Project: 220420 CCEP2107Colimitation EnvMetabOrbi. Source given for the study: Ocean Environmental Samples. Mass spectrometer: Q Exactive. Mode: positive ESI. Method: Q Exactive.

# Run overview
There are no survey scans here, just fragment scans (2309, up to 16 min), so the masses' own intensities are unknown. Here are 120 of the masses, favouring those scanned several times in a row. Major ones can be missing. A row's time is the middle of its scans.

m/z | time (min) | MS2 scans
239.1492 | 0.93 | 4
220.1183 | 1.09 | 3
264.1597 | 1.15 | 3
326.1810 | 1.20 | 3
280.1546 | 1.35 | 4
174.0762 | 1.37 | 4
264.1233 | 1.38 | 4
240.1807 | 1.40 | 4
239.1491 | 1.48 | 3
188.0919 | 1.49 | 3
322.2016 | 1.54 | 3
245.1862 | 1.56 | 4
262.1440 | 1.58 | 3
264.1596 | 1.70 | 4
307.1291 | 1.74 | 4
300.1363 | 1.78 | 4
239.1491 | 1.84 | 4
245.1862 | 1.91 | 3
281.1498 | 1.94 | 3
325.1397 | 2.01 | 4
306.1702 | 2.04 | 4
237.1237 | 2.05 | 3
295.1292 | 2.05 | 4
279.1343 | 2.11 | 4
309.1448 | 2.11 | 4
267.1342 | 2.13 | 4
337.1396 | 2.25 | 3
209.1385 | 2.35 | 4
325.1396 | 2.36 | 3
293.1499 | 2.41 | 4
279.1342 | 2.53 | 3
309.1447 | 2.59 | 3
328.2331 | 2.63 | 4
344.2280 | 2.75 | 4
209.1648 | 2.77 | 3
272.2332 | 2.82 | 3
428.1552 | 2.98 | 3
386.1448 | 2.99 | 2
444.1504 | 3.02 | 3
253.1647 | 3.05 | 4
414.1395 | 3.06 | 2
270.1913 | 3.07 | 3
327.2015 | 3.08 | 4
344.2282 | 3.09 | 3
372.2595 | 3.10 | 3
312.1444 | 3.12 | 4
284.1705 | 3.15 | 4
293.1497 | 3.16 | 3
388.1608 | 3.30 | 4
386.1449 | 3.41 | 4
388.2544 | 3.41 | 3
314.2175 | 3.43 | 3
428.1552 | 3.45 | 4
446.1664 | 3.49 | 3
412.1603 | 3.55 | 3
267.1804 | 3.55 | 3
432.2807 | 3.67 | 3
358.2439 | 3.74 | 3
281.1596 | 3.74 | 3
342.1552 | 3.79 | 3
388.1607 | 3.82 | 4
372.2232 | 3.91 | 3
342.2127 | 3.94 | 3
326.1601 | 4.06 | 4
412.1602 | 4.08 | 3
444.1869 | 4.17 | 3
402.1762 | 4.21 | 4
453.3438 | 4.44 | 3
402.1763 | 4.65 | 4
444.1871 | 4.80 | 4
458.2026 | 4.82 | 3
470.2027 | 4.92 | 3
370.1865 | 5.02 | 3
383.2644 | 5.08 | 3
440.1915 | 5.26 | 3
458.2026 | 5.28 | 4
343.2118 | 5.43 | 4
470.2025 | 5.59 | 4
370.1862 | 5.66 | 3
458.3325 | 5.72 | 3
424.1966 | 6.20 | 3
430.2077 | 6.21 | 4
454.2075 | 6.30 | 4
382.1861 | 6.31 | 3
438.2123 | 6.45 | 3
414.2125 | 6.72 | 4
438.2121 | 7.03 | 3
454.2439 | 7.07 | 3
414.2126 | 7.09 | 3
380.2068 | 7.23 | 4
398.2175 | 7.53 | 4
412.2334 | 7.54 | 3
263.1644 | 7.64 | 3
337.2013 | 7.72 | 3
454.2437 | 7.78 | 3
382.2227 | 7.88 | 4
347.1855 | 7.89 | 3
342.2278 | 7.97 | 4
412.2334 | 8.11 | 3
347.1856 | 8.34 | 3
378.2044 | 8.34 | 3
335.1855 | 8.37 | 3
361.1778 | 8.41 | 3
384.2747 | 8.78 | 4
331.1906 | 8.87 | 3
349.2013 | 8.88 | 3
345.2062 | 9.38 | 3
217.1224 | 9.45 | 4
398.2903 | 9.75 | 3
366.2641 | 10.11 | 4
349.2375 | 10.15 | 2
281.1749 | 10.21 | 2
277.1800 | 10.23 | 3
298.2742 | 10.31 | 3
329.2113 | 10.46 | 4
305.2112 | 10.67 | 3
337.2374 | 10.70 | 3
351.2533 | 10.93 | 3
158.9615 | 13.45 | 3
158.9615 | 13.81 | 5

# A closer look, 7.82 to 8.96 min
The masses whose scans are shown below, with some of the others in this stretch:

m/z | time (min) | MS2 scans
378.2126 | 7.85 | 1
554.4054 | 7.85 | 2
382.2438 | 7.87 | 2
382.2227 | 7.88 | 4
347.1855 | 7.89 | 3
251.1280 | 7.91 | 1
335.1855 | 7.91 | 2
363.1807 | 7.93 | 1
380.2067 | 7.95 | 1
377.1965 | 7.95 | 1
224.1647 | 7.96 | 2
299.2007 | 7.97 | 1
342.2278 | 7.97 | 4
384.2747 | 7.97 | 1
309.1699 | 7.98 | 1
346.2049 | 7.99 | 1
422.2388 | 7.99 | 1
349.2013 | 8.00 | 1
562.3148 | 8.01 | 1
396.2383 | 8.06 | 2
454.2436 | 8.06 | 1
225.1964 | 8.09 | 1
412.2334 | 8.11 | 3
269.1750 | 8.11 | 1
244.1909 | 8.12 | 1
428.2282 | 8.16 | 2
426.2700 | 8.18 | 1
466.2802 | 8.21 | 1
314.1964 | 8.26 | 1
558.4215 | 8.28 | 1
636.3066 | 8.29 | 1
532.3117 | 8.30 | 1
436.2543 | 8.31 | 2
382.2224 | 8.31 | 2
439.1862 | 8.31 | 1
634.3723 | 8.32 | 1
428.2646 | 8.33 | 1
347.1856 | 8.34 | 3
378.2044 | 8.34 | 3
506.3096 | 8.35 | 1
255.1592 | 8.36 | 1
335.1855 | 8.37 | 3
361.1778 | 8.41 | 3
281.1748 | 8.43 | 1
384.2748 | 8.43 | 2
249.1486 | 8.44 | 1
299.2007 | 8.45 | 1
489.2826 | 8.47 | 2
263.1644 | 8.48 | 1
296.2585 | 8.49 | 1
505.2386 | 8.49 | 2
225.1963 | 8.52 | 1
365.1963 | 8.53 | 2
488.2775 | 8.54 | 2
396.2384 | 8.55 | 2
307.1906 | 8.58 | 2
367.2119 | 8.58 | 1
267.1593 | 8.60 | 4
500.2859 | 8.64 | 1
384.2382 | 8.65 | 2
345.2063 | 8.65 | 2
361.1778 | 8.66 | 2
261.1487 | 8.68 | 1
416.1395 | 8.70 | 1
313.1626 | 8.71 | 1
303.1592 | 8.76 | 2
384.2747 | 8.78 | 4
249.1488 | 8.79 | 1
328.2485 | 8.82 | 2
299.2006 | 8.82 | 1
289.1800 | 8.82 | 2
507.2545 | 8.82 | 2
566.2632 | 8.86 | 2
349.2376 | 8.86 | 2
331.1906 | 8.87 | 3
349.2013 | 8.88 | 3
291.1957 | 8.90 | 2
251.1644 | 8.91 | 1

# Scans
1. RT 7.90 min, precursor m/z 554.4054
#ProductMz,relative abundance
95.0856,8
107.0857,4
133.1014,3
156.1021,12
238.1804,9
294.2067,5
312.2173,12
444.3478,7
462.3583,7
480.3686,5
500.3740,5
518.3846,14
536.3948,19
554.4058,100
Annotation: Likely formula C31H55NO7 ([M+H]+, ion C31H56NO7+).
Assigned peaks:
- 95.0856 C7H11+
- 107.0857 C8H11+
- 133.1014 C10H13+
- 156.1021 C8H14NO2+
- 238.1804 C14H24NO2+
- 294.2067 C17H28NO3+
- 312.2173 C17H30NO4+
- 444.3478 C28H46NO3+
- 462.3583 C28H48NO4+ (loss of C3H8O3)
- 480.3686 C28H50NO5+ (loss of C3H6O2)
- 500.3740 C31H50NO4+ (loss of 3 H2O)
- 518.3846 C31H52NO5+ (loss of 2 H2O)
- 536.3948 C31H54NO6+ (loss of H2O)
- 554.4058 C31H56NO7+ precursor

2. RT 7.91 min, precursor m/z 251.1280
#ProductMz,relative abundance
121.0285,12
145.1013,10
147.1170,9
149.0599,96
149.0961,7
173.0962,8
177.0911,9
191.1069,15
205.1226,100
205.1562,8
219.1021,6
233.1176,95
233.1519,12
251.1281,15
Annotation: The ion is C14H19O4+. Likely class: Organooxygen compounds.
Assigned peaks:
- 121.0285 C7H5O2+ (loss of C7H14O2)
- 145.1013 C11H13+ (loss of C3H6O4)
- 147.1170 C11H15+ (loss of C3H4O4)
- 149.0599 C9H9O2+ (loss of C5H10O2)
- 149.0961 C10H13O+ (loss of C4H6O3)
- 173.0962 C12H13O+ (loss of C2H6O3)
- 177.0911 C11H13O2+ (loss of C3H6O2)
- 191.1069 C12H15O2+ (loss of C2H4O2)
- 205.1226 C13H17O2+ (loss of CH2O2)
- 219.1021 C13H15O3+ (loss of CH4O)
- 233.1176 C14H17O3+ (loss of H2O)
- 251.1281 C14H19O4+ precursor

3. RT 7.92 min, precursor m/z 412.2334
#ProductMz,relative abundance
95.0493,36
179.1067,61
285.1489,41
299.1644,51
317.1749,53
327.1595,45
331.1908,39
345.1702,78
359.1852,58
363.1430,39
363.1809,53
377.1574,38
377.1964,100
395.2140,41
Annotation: Likely formula C21H30O7 ([M+NH4]+, ion C21H34NO7+).
Assigned peaks:
- 95.0493 C6H7O+
- 179.1067 C11H15O2+
- 285.1489 C18H21O3+
- 299.1644 C19H23O3+
- 317.1749 C19H25O4+
- 327.1595 C20H23O4+
- 331.1908 C20H27O4+
- 345.1702 C20H25O5+
- 359.1852 C21H27O5+ (loss of 2 H2O + NH3)
- 363.1809 C20H27O6+
- 377.1964 C21H29O6+ (loss of H2O + NH3)

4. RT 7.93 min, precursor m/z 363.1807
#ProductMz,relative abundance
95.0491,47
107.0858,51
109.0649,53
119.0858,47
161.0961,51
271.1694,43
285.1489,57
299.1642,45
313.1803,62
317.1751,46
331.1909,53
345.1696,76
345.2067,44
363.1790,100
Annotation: The ion is C20H27O6+.
Assigned peaks:
- 95.0491 C6H7O+
- 107.0858 C8H11+
- 109.0649 C7H9O+
- 119.0858 C9H11+
- 161.0961 C11H13O+
- 271.1694 C18H23O2+ (loss of C2H4O4)
- 285.1489 C18H21O3+ (loss of C2H6O3)
- 299.1642 C19H23O3+ (loss of CH2O2 + H2O)
- 317.1751 C19H25O4+ (loss of CH2O2)
- 345.1696 C20H25O5+ (loss of H2O)
- 363.1790 C20H27O6+ precursor

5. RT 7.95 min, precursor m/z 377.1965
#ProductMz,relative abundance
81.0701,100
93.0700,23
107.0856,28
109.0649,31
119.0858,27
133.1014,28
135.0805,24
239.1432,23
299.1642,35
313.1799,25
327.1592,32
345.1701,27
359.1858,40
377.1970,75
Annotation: The ion is C21H29O6+.
Assigned peaks:
- 81.0701 C6H9+
- 93.0700 C7H9+
- 107.0856 C8H11+
- 109.0649 C7H9O+
- 119.0858 C9H11+
- 133.1014 C10H13+
- 135.0805 C9H11O+
- 239.1432 C17H19O+ (loss of C4H10O5)
- 299.1642 C19H23O3+ (loss of C2H6O3)
- 313.1799 C20H25O3+ (loss of CH2O2 + H2O)
- 327.1592 C20H23O4+
- 345.1701 C20H25O5+ (loss of CH4O)
- 359.1858 C21H27O5+ (loss of H2O)
- 377.1970 C21H29O6+ precursor

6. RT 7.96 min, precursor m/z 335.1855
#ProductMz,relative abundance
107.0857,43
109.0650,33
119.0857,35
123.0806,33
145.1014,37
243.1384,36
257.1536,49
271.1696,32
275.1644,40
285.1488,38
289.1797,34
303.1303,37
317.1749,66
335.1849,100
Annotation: The ion is C19H27O5+.
Assigned peaks:
- 107.0857 C8H11+
- 109.0650 C7H9O+
- 119.0857 C9H11+
- 123.0806 C8H11O+
- 145.1014 C11H13+ (loss of C8H14O5)
- 243.1384 C16H19O2+ (loss of C3H8O3)
- 257.1536 C17H21O2+ (loss of C2H6O3)
- 271.1696 C18H23O2+ (loss of CH2O2 + H2O)
- 275.1644 C17H23O3+ (loss of C2H4O2)
- 285.1488 C18H21O3+
- 289.1797 C18H25O3+ (loss of CH2O2)
- 317.1749 C19H25O4+ (loss of H2O)
- 335.1849 C19H27O5+ precursor

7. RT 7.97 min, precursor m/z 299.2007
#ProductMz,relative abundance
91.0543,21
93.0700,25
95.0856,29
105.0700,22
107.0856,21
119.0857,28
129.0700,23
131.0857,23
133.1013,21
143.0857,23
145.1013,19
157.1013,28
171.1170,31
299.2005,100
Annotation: The ion is C20H27O2+.
Assigned peaks:
- 91.0543 C7H7+
- 93.0700 C7H9+
- 95.0856 C7H11+
- 105.0700 C8H9+ (loss of C12H18O2)
- 107.0856 C8H11+ (loss of C12H16O2)
- 119.0857 C9H11+ (loss of C11H16O2)
- 129.0700 C10H9+ (loss of C10H18O2)
- 131.0857 C10H11+ (loss of C10H16O2)
- 133.1013 C10H13+ (loss of C10H14O2)
- 143.0857 C11H11+ (loss of C9H16O2)
- 145.1013 C11H13+ (loss of C9H14O2)
- 157.1013 C12H13+ (loss of C8H14O2)
- 171.1170 C13H15+ (loss of C7H12O2)
- 299.2005 C20H27O2+ precursor

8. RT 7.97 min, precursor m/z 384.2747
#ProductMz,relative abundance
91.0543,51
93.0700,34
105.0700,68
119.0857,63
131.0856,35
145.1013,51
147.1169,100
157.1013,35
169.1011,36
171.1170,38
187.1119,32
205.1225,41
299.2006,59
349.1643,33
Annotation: Likely formula C21H34O5 ([M+NH4]+, ion C21H38NO5+).
Assigned peaks:
- 91.0543 C7H7+
- 93.0700 C7H9+
- 105.0700 C8H9+
- 119.0857 C9H11+
- 131.0856 C10H11+
- 145.1013 C11H13+
- 147.1169 C11H15+
- 157.1013 C12H13+
- 169.1011 C13H13+
- 171.1170 C13H15+
- 187.1119 C13H15O+
- 205.1225 C13H17O2+
- 299.2006 C20H27O2+

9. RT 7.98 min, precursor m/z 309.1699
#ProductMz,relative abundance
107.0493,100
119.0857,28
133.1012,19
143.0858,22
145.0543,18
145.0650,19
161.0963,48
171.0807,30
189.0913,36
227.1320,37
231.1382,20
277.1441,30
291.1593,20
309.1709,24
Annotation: The ion is C17H25O5+.
Assigned peaks:
- 107.0493 C7H7O+
- 119.0857 C9H11+ (loss of C8H14O5)
- 133.1012 C10H13+ (loss of C7H12O5)
- 143.0858 C11H11+ (loss of C6H14O5)
- 145.0650 C10H9O+ (loss of C7H16O4)
- 161.0963 C11H13O+ (loss of C6H12O4)
- 189.0913 C12H13O2+ (loss of C5H12O3)
- 231.1382 C15H19O2+ (loss of C2H6O3)
- 277.1441 C16H21O4+ (loss of CH4O)
- 291.1593 C17H23O4+ (loss of H2O)
- 309.1709 C17H25O5+ precursor

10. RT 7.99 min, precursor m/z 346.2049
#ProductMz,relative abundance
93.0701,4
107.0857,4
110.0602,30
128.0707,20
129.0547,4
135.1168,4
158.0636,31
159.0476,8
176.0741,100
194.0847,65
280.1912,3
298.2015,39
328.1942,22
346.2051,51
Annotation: Ion formula probably C17H32NO4S+.
Assigned peaks:
- 110.0602 C6H8NO+
- 128.0707 C6H10NO2+
- 135.1168 C10H15+
- 158.0636 C7H12NOS+ (loss of C10H20O3)
- 159.0476 C7H11O2S+ (loss of C10H21NO2)
- 176.0741 C7H14NO2S+ (loss of C10H18O2)
- 194.0847 C7H16NO3S+ (loss of C10H16O)
- 298.2015 C16H28NO4+ (loss of CH4S)
- 328.1942 C17H30NO3S+ (loss of H2O)
- 346.2051 C17H32NO4S+ precursor

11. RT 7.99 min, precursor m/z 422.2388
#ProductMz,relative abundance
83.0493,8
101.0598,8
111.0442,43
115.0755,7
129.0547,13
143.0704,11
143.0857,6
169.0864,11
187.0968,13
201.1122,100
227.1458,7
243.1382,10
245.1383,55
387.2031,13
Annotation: Likely formula C19H32O9 ([M+NH4]+, ion C19H36NO9+).
Assigned peaks:
- 83.0493 C5H7O+
- 101.0598 C5H9O2+
- 111.0442 C6H7O2+
- 115.0755 C6H11O2+
- 129.0547 C6H9O3+
- 143.0704 C7H11O3+
- 143.0857 C11H11+
- 169.0864 C9H13O3+
- 187.0968 C9H15O4+
- 201.1122 C10H17O4+
- 243.1382 C16H19O2+
- 245.1383 C12H21O5+ (loss of C7H15NO4)

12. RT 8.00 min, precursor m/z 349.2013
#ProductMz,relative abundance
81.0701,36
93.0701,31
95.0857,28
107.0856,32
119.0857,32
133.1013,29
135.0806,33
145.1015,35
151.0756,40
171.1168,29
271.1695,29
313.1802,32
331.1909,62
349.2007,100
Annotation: The ion is C20H29O5+.
Assigned peaks:
- 81.0701 C6H9+
- 93.0701 C7H9+
- 95.0857 C7H11+
- 107.0856 C8H11+
- 119.0857 C9H11+
- 133.1013 C10H13+
- 135.0806 C9H11O+
- 145.1015 C11H13+
- 151.0756 C9H11O2+ (loss of C11H18O3)
- 171.1168 C13H15+ (loss of C7H14O5)
- 271.1695 C18H23O2+ (loss of C2H6O3)
- 313.1802 C20H25O3+ (loss of 2 H2O)
- 331.1909 C20H27O4+ (loss of H2O)
- 349.2007 C20H29O5+ precursor

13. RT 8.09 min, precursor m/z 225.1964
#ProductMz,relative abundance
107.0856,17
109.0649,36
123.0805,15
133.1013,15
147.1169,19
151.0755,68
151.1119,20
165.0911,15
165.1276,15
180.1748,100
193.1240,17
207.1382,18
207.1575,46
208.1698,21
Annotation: The ion is C13H25N2O+. This scan alone may not settle the call.
Assigned peaks:
- 107.0856 C8H11+ (loss of C5H14N2O)
- 109.0649 C7H9O+ (loss of C6H16N2)
- 123.0805 C8H11O+ (loss of C5H14N2)
- 133.1013 C10H13+
- 147.1169 C11H15+
- 151.1119 C10H15O+ (loss of C3H10N2)
- 165.1276 C11H17O+ (loss of C2H8N2)
- 180.1748 C12H22N+ (loss of CH3NO)
- 208.1698 C13H22NO+ (loss of NH3)

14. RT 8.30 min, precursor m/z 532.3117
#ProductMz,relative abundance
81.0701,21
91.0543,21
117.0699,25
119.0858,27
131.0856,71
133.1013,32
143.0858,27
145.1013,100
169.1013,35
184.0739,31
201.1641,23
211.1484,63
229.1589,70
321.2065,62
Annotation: Tentative formulas, best first: C26H46NO10+, score 0.84. Under C26H46NO10+: assigned product ions: 321.2065 C19H29O4+, 229.1589 C16H21O+, 211.1484 C16H19+, 201.1641 C15H21+, 169.1013 C13H13+, 145.1013 C11H13+, 143.0858 C11H11+, 133.1013 C10H13+, 131.0856 C10H11+, 119.0858 C9H11+, 117.0699 C9H9+, 91.0543 C7H7+, 81.0701 C6H9+.

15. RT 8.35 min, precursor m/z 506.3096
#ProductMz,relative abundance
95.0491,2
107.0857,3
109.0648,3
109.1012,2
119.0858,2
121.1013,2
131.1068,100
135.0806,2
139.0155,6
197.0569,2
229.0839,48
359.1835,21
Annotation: Low-mass fragments fit 131.1068 C7H15O2+. Tentative formulas, best first: C26H45NNaO7+, score 0.12.

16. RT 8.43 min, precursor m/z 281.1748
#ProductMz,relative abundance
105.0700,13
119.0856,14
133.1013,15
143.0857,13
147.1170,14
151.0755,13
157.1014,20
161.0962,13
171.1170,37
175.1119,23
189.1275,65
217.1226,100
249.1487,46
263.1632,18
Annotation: Likely formula C16H24O4 ([M+H]+, ion C16H25O4+).
Assigned peaks:
- 105.0700 C8H9+ (loss of C8H16O4)
- 119.0856 C9H11+ (loss of C7H14O4)
- 133.1013 C10H13+ (loss of C6H12O4)
- 143.0857 C11H11+
- 147.1170 C11H15+ (loss of C5H10O4)
- 151.0755 C9H11O2+ (loss of C7H14O2)
- 161.0962 C11H13O+ (loss of C5H12O3)
- 171.1170 C13H15+
- 175.1119 C12H15O+ (loss of C4H10O3)
- 189.1275 C13H17O+ (loss of C3H8O3)
- 217.1226 C14H17O2+
- 249.1487 C15H21O3+ (loss of CH4O)

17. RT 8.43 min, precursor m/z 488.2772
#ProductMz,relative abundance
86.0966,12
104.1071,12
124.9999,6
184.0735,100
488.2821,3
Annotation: Level 3: LPC 16:4 | C24H42NO7P | [M+H]+.
Assigned peaks:
- 86.0966 C5H12N+
- 104.1071 C5H14NO+
- 124.9999 C2H6O4P+
- 184.0735 C5H15NO4P+
- 488.2821 C24H43NO7P+ precursor

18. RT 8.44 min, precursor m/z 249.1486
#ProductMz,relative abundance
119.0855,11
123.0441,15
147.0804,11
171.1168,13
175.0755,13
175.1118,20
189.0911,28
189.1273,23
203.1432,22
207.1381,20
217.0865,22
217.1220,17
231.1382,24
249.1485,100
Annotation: The ion is C15H21O3+.
Assigned peaks:
- 119.0855 C9H11+ (loss of C6H10O3)
- 123.0441 C7H7O2+ (loss of C8H14O)
- 147.0804 C10H11O+ (loss of C5H10O2)
- 171.1168 C13H15+ (loss of C2H6O3)
- 175.0755 C11H11O2+ (loss of C4H10O)
- 175.1118 C12H15O+ (loss of C3H6O2)
- 189.0911 C12H13O2+ (loss of C3H8O)
- 189.1273 C13H17O+ (loss of C2H4O2)
- 203.1432 C14H19O+ (loss of CH2O2)
- 207.1381 C13H19O2+ (loss of C2H2O)
- 217.1220 C14H17O2+ (loss of CH4O)
- 231.1382 C15H19O2+ (loss of H2O)
- 249.1485 C15H21O3+ precursor

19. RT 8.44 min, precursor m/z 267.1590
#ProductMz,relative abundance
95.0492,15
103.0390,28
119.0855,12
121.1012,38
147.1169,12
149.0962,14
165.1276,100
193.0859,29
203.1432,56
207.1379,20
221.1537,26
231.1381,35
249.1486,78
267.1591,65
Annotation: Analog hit: parthenolide | C=C1C(=O)OC2C1CCC(C)=CCCC1(C)OC21 | [M+H]+ | delta +18.0106 | +H2O. Ion formula C15H23O4+. The formula is firmer than the structure.
Assigned peaks:
- 119.0855 C9H11+ (loss of C6H12O4)
- 121.1012 C9H13+ (loss of C6H10O4)
- 147.1169 C11H15+ (loss of C4H8O4)
- 149.0962 C10H13O+ (loss of C5H10O3)
- 165.1276 C11H17O+ (loss of C4H6O3)
- 193.0859 C11H13O3+ (loss of C4H10O)
- 203.1432 C14H19O+ (loss of CH2O2 + H2O)
- 207.1379 C13H19O2+ (loss of C2H4O2)
- 221.1537 C14H21O2+ (loss of CH2O2)
- 231.1381 C15H19O2+ (loss of 2 H2O)
- 249.1486 C15H21O3+ (loss of H2O)
- 267.1591 C15H23O4+ precursor

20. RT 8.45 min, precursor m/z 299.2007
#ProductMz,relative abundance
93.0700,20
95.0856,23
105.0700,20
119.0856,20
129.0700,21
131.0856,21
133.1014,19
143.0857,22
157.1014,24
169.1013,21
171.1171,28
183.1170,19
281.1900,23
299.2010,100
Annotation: The ion is C20H27O2+.
Assigned peaks:
- 93.0700 C7H9+
- 95.0856 C7H11+
- 105.0700 C8H9+ (loss of C12H18O2)
- 119.0856 C9H11+ (loss of C11H16O2)
- 129.0700 C10H9+ (loss of C10H18O2)
- 131.0856 C10H11+ (loss of C10H16O2)
- 133.1014 C10H13+ (loss of C10H14O2)
- 143.0857 C11H11+ (loss of C9H16O2)
- 157.1014 C12H13+ (loss of C8H14O2)
- 169.1013 C13H13+ (loss of C7H14O2)
- 171.1171 C13H15+ (loss of C7H12O2)
- 183.1170 C14H15+ (loss of C6H12O2)
- 281.1900 C20H25O+ (loss of H2O)
- 299.2010 C20H27O2+ precursor

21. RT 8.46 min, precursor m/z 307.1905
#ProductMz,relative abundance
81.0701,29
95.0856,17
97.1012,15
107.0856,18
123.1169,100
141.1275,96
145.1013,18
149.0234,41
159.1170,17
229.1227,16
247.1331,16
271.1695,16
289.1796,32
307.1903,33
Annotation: The ion is C18H27O4+. Another ion of the same compound would help confirm this.
Assigned peaks:
- 81.0701 C6H9+
- 95.0856 C7H11+
- 97.1012 C7H13+
- 107.0856 C8H11+
- 123.1169 C9H15+ (loss of C9H12O4)
- 141.1275 C9H17O+ (loss of C9H10O3)
- 145.1013 C11H13+ (loss of C7H14O4)
- 149.0234 C8H5O3+ (loss of C10H22O)
- 159.1170 C12H15+ (loss of C6H12O4)
- 229.1227 C15H17O2+
- 247.1331 C15H19O3+ (loss of C3H8O)
- 271.1695 C18H23O2+ (loss of 2 H2O)
- 289.1796 C18H25O3+ (loss of H2O)
- 307.1903 C18H27O4+ precursor

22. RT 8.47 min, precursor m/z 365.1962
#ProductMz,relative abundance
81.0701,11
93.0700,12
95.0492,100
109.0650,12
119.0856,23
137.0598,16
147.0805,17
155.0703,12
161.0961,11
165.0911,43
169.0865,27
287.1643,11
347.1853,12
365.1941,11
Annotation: The ion is C20H29O6+.
Assigned peaks:
- 81.0701 C6H9+
- 93.0700 C7H9+
- 95.0492 C6H7O+
- 109.0650 C7H9O+
- 119.0856 C9H11+
- 137.0598 C8H9O2+
- 147.0805 C10H11O+
- 155.0703 C8H11O3+
- 161.0961 C11H13O+
- 165.0911 C10H13O2+
- 169.0865 C9H13O3+ (loss of C11H16O3)
- 287.1643 C18H23O3+ (loss of C2H6O3)
- 347.1853 C20H27O5+ (loss of H2O)
- 365.1941 C20H29O6+ precursor

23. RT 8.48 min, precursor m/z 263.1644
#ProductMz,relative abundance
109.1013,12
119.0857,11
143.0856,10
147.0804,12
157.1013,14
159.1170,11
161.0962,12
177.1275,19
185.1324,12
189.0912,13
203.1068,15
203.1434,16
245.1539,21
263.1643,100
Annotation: Elutes with scan 16, and together they fit one molecule, C16H24O4, as [M+H]+ there and [M+H-H2O]+ here. So this ion is probably C16H23O3+.
Assigned peaks:
- 109.1013 C8H13+ (loss of C8H10O3)
- 119.0857 C9H11+ (loss of C7H12O3)
- 143.0856 C11H11+ (loss of C5H12O3)
- 147.0804 C10H11O+ (loss of C6H12O2)
- 157.1013 C12H13+ (loss of C4H10O3)
- 159.1170 C12H15+ (loss of C4H8O3)
- 161.0962 C11H13O+ (loss of C5H10O2)
- 177.1275 C12H17O+ (loss of C4H6O2)
- 185.1324 C14H17+ (loss of C2H6O3)
- 189.0912 C12H13O2+ (loss of C4H10O)
- 203.1068 C13H15O2+ (loss of C3H8O)
- 203.1434 C14H19O+ (loss of C2H4O2)
- 245.1539 C16H21O2+ (loss of H2O)
- 263.1643 C16H23O3+ precursor

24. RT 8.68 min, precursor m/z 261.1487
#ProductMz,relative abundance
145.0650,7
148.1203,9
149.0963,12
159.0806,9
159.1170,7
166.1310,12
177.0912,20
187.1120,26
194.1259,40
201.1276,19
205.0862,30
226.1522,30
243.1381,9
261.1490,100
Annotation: The ion is C16H21O3+.
Assigned peaks:
- 145.0650 C10H9O+ (loss of C6H12O2)
- 149.0963 C10H13O+ (loss of C6H8O2)
- 159.0806 C11H11O+ (loss of C5H10O2)
- 159.1170 C12H15+ (loss of C4H6O3)
- 177.0912 C11H13O2+ (loss of C5H8O)
- 187.1120 C13H15O+ (loss of C3H6O2)
- 201.1276 C14H17O+ (loss of C2H4O2)
- 205.0862 C12H13O3+ (loss of C4H8)
- 243.1381 C16H19O2+ (loss of H2O)
- 261.1490 C16H21O3+ precursor

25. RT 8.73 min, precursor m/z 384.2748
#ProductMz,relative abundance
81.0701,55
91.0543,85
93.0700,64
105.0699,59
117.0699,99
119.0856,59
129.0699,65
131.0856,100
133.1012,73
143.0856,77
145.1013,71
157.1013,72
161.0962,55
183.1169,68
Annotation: The ion is C21H38NO5+.
Assigned peaks:
- 81.0701 C6H9+
- 91.0543 C7H7+
- 93.0700 C7H9+
- 105.0699 C8H9+
- 117.0699 C9H9+
- 119.0856 C9H11+
- 129.0699 C10H9+
- 131.0856 C10H11+
- 133.1012 C10H13+
- 143.0856 C11H11+
- 145.1013 C11H13+
- 157.1013 C12H13+
- 161.0962 C11H13O+
- 183.1169 C14H15+

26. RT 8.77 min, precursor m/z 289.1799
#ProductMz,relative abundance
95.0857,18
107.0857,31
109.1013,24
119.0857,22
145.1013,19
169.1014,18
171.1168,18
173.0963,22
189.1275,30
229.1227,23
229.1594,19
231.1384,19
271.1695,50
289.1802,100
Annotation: The ion is C18H25O3+.
Assigned peaks:
- 95.0857 C7H11+ (loss of C11H14O3)
- 107.0857 C8H11+ (loss of C10H14O3)
- 109.1013 C8H13+ (loss of C10H12O3)
- 119.0857 C9H11+ (loss of C9H14O3)
- 145.1013 C11H13+ (loss of C7H12O3)
- 169.1014 C13H13+ (loss of C5H12O3)
- 171.1168 C13H15+ (loss of C5H10O3)
- 173.0963 C12H13O+ (loss of C6H12O2)
- 189.1275 C13H17O+ (loss of C5H8O2)
- 229.1227 C15H17O2+ (loss of C3H8O)
- 229.1594 C16H21O+ (loss of C2H4O2)
- 231.1384 C15H19O2+ (loss of C3H6O)
- 271.1695 C18H23O2+ (loss of H2O)
- 289.1802 C18H25O3+ precursor

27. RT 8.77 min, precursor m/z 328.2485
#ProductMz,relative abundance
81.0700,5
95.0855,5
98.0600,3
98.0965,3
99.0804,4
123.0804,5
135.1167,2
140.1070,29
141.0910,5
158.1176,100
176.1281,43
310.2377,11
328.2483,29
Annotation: [M+H]+ of C18H33NO4; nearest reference CC(C)CC1NC(=O)CCCCCCCC(C)OC(=O)CC1O, or a close isomer.
Assigned peaks:
- 123.0804 C8H11O+
- 135.1167 C10H15+ (loss of C8H19NO4)
- 140.1070 C8H14NO+ (loss of C10H20O3)
- 158.1176 C8H16NO2+ (loss of C10H18O2)
- 176.1281 C8H18NO3+ (loss of C10H16O)
- 310.2377 C18H32NO3+ (loss of H2O)
- 328.2483 C18H34NO4+ precursor

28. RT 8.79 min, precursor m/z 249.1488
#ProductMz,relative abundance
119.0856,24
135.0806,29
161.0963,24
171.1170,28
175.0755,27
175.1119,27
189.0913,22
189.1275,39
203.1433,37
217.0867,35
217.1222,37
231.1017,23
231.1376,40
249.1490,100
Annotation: The ion is C15H21O3+.
Assigned peaks:
- 119.0856 C9H11+ (loss of C6H10O3)
- 135.0806 C9H11O+ (loss of C6H10O2)
- 161.0963 C11H13O+ (loss of C4H8O2)
- 171.1170 C13H15+ (loss of C2H6O3)
- 175.0755 C11H11O2+ (loss of C4H10O)
- 175.1119 C12H15O+ (loss of C3H6O2)
- 189.0913 C12H13O2+ (loss of C3H8O)
- 189.1275 C13H17O+ (loss of C2H4O2)
- 203.1433 C14H19O+ (loss of CH2O2)
- 217.1222 C14H17O2+ (loss of CH4O)
- 231.1376 C15H19O2+ (loss of H2O)
- 249.1490 C15H21O3+ precursor

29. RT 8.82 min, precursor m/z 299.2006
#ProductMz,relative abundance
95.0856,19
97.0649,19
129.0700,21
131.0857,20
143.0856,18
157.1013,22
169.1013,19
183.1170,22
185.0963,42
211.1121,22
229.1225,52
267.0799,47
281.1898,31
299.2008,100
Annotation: The ion is C20H27O2+.
Assigned peaks:
- 95.0856 C7H11+
- 97.0649 C6H9O+
- 129.0700 C10H9+ (loss of C10H18O2)
- 131.0857 C10H11+ (loss of C10H16O2)
- 143.0856 C11H11+ (loss of C9H16O2)
- 157.1013 C12H13+ (loss of C8H14O2)
- 169.1013 C13H13+ (loss of C7H14O2)
- 183.1170 C14H15+ (loss of C6H12O2)
- 185.0963 C13H13O+ (loss of C7H14O)
- 211.1121 C15H15O+ (loss of C5H12O)
- 229.1225 C15H17O2+ (loss of C5H10)
- 281.1898 C20H25O+ (loss of H2O)
- 299.2008 C20H27O2+ precursor

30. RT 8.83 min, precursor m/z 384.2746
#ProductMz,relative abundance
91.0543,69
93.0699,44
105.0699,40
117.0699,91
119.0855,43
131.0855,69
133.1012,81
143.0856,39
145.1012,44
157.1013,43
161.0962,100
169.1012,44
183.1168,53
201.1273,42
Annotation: The ion is C21H38NO5+.
Assigned peaks:
- 91.0543 C7H7+
- 93.0699 C7H9+
- 105.0699 C8H9+
- 117.0699 C9H9+
- 119.0855 C9H11+
- 131.0855 C10H11+
- 133.1012 C10H13+
- 143.0856 C11H11+
- 145.1012 C11H13+
- 157.1013 C12H13+
- 161.0962 C11H13O+
- 169.1012 C13H13+
- 183.1168 C14H15+
- 201.1273 C14H17O+

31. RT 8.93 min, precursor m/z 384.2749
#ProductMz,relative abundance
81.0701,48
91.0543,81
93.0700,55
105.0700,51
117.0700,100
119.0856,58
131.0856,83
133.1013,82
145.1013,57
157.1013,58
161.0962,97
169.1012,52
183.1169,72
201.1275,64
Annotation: Likely formula C21H34O5 ([M+NH4]+, ion C21H38NO5+).
Assigned peaks:
- 81.0701 C6H9+
- 91.0543 C7H7+
- 93.0700 C7H9+
- 105.0700 C8H9+
- 117.0700 C9H9+
- 119.0856 C9H11+
- 131.0856 C10H11+
- 133.1013 C10H13+
- 145.1013 C11H13+
- 157.1013 C12H13+
- 161.0962 C11H13O+
- 169.1012 C13H13+
- 183.1169 C14H15+
- 201.1275 C14H17O+

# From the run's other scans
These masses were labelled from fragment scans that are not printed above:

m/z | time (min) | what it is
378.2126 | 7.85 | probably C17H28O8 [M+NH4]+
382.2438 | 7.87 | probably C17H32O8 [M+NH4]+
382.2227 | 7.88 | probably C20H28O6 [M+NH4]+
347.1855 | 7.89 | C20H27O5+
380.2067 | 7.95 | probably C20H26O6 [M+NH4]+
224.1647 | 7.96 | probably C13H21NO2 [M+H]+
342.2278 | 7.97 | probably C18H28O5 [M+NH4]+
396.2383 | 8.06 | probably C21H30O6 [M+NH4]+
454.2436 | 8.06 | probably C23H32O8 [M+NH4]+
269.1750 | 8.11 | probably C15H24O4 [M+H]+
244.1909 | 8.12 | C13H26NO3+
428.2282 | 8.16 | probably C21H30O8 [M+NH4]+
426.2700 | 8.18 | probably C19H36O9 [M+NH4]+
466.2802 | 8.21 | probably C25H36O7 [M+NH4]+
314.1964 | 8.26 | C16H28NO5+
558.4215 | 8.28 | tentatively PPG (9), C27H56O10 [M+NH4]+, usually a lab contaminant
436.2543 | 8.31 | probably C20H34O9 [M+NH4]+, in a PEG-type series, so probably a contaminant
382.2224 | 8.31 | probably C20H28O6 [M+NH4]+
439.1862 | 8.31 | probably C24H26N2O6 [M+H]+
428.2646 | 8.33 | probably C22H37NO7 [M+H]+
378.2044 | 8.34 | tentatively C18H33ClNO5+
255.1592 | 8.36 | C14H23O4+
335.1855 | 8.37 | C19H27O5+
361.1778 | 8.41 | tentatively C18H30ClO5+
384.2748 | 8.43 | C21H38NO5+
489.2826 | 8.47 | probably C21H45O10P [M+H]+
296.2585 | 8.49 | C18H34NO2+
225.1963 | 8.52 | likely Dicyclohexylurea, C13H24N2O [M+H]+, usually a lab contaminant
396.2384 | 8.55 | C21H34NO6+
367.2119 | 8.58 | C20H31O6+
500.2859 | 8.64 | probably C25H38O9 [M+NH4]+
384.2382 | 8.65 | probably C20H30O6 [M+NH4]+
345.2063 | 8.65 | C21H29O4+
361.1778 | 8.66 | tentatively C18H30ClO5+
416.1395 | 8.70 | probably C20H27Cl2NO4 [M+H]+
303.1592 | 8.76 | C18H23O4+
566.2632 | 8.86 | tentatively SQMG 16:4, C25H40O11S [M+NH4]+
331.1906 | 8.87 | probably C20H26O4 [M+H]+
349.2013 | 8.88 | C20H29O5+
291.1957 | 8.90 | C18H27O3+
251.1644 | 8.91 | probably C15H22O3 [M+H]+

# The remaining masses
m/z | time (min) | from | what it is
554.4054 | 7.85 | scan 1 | probably C31H55NO7 [M+H]+
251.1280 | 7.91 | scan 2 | C14H19O4+
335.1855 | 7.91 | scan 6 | C19H27O5+
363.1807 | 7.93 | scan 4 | C20H27O6+
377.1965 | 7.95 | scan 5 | C21H29O6+
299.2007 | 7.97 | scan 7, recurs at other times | C20H27O2+ (perhaps background, or a peak's tail)
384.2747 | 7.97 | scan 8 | probably C21H34O5 [M+NH4]+
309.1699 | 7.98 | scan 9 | C17H25O5+
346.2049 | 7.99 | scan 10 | tentatively C17H32NO4S+
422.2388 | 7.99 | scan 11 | probably C19H32O9 [M+NH4]+
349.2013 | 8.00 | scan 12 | C20H29O5+
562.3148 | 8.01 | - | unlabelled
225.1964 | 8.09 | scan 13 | probably C13H25N2O+
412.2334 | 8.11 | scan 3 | probably C21H30O7 [M+NH4]+
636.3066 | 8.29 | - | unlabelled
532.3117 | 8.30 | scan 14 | unlabelled
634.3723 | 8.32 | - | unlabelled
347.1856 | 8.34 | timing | probably [M+H-H2O]+ of the molecule that gives 382.2224 (C20H28O6)
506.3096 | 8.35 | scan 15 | unlabelled
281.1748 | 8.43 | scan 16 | probably C16H24O4 [M+H]+
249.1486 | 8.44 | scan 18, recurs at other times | C15H21O3+ (perhaps background, or a peak's tail)
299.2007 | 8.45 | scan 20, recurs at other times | C20H27O2+ (perhaps background, or a peak's tail)
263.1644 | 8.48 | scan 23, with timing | probably [M+H-H2O]+ of the molecule that gives 281.1748 (C16H24O4)
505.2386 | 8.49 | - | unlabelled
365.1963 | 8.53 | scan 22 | C20H29O6+
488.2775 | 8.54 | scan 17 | LPC 16:4, C24H42NO7P [M+H]+
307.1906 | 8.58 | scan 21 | probably C18H27O4+
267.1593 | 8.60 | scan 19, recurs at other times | C15H23O4+ (perhaps background, or a peak's tail)
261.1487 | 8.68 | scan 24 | C16H21O3+
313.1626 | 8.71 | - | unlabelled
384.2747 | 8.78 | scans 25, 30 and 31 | probably C21H34O5 [M+NH4]+
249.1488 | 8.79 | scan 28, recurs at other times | C15H21O3+ (perhaps background, or a peak's tail)
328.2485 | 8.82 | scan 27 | tentatively CC(C)CC1NC(=O)CCCCCCCC(C)OC(=O)CC1O or an isomer, C18H33NO4 [M+H]+
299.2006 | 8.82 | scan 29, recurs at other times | C20H27O2+ (perhaps background, or a peak's tail)
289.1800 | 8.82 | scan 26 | C18H25O3+
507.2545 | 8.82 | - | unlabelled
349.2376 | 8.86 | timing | probably [M+H-H2O]+ of the molecule that gives 384.2747 (C21H34O5)

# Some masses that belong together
- At 8.31 min, 2 masses probably come from one molecule, C20H28O6: 382.2224 [M+NH4]+ and 347.1856 [M+H-H2O]+.
- At 8.43 min, 2 masses probably come from one molecule, C16H24O4: 281.1748 [M+H]+ and 263.1644 [M+H-H2O]+.
- At 8.78 min, 2 masses probably come from one molecule, C21H34O5: 384.2747 [M+NH4]+ and 349.2376 [M+H-H2O]+.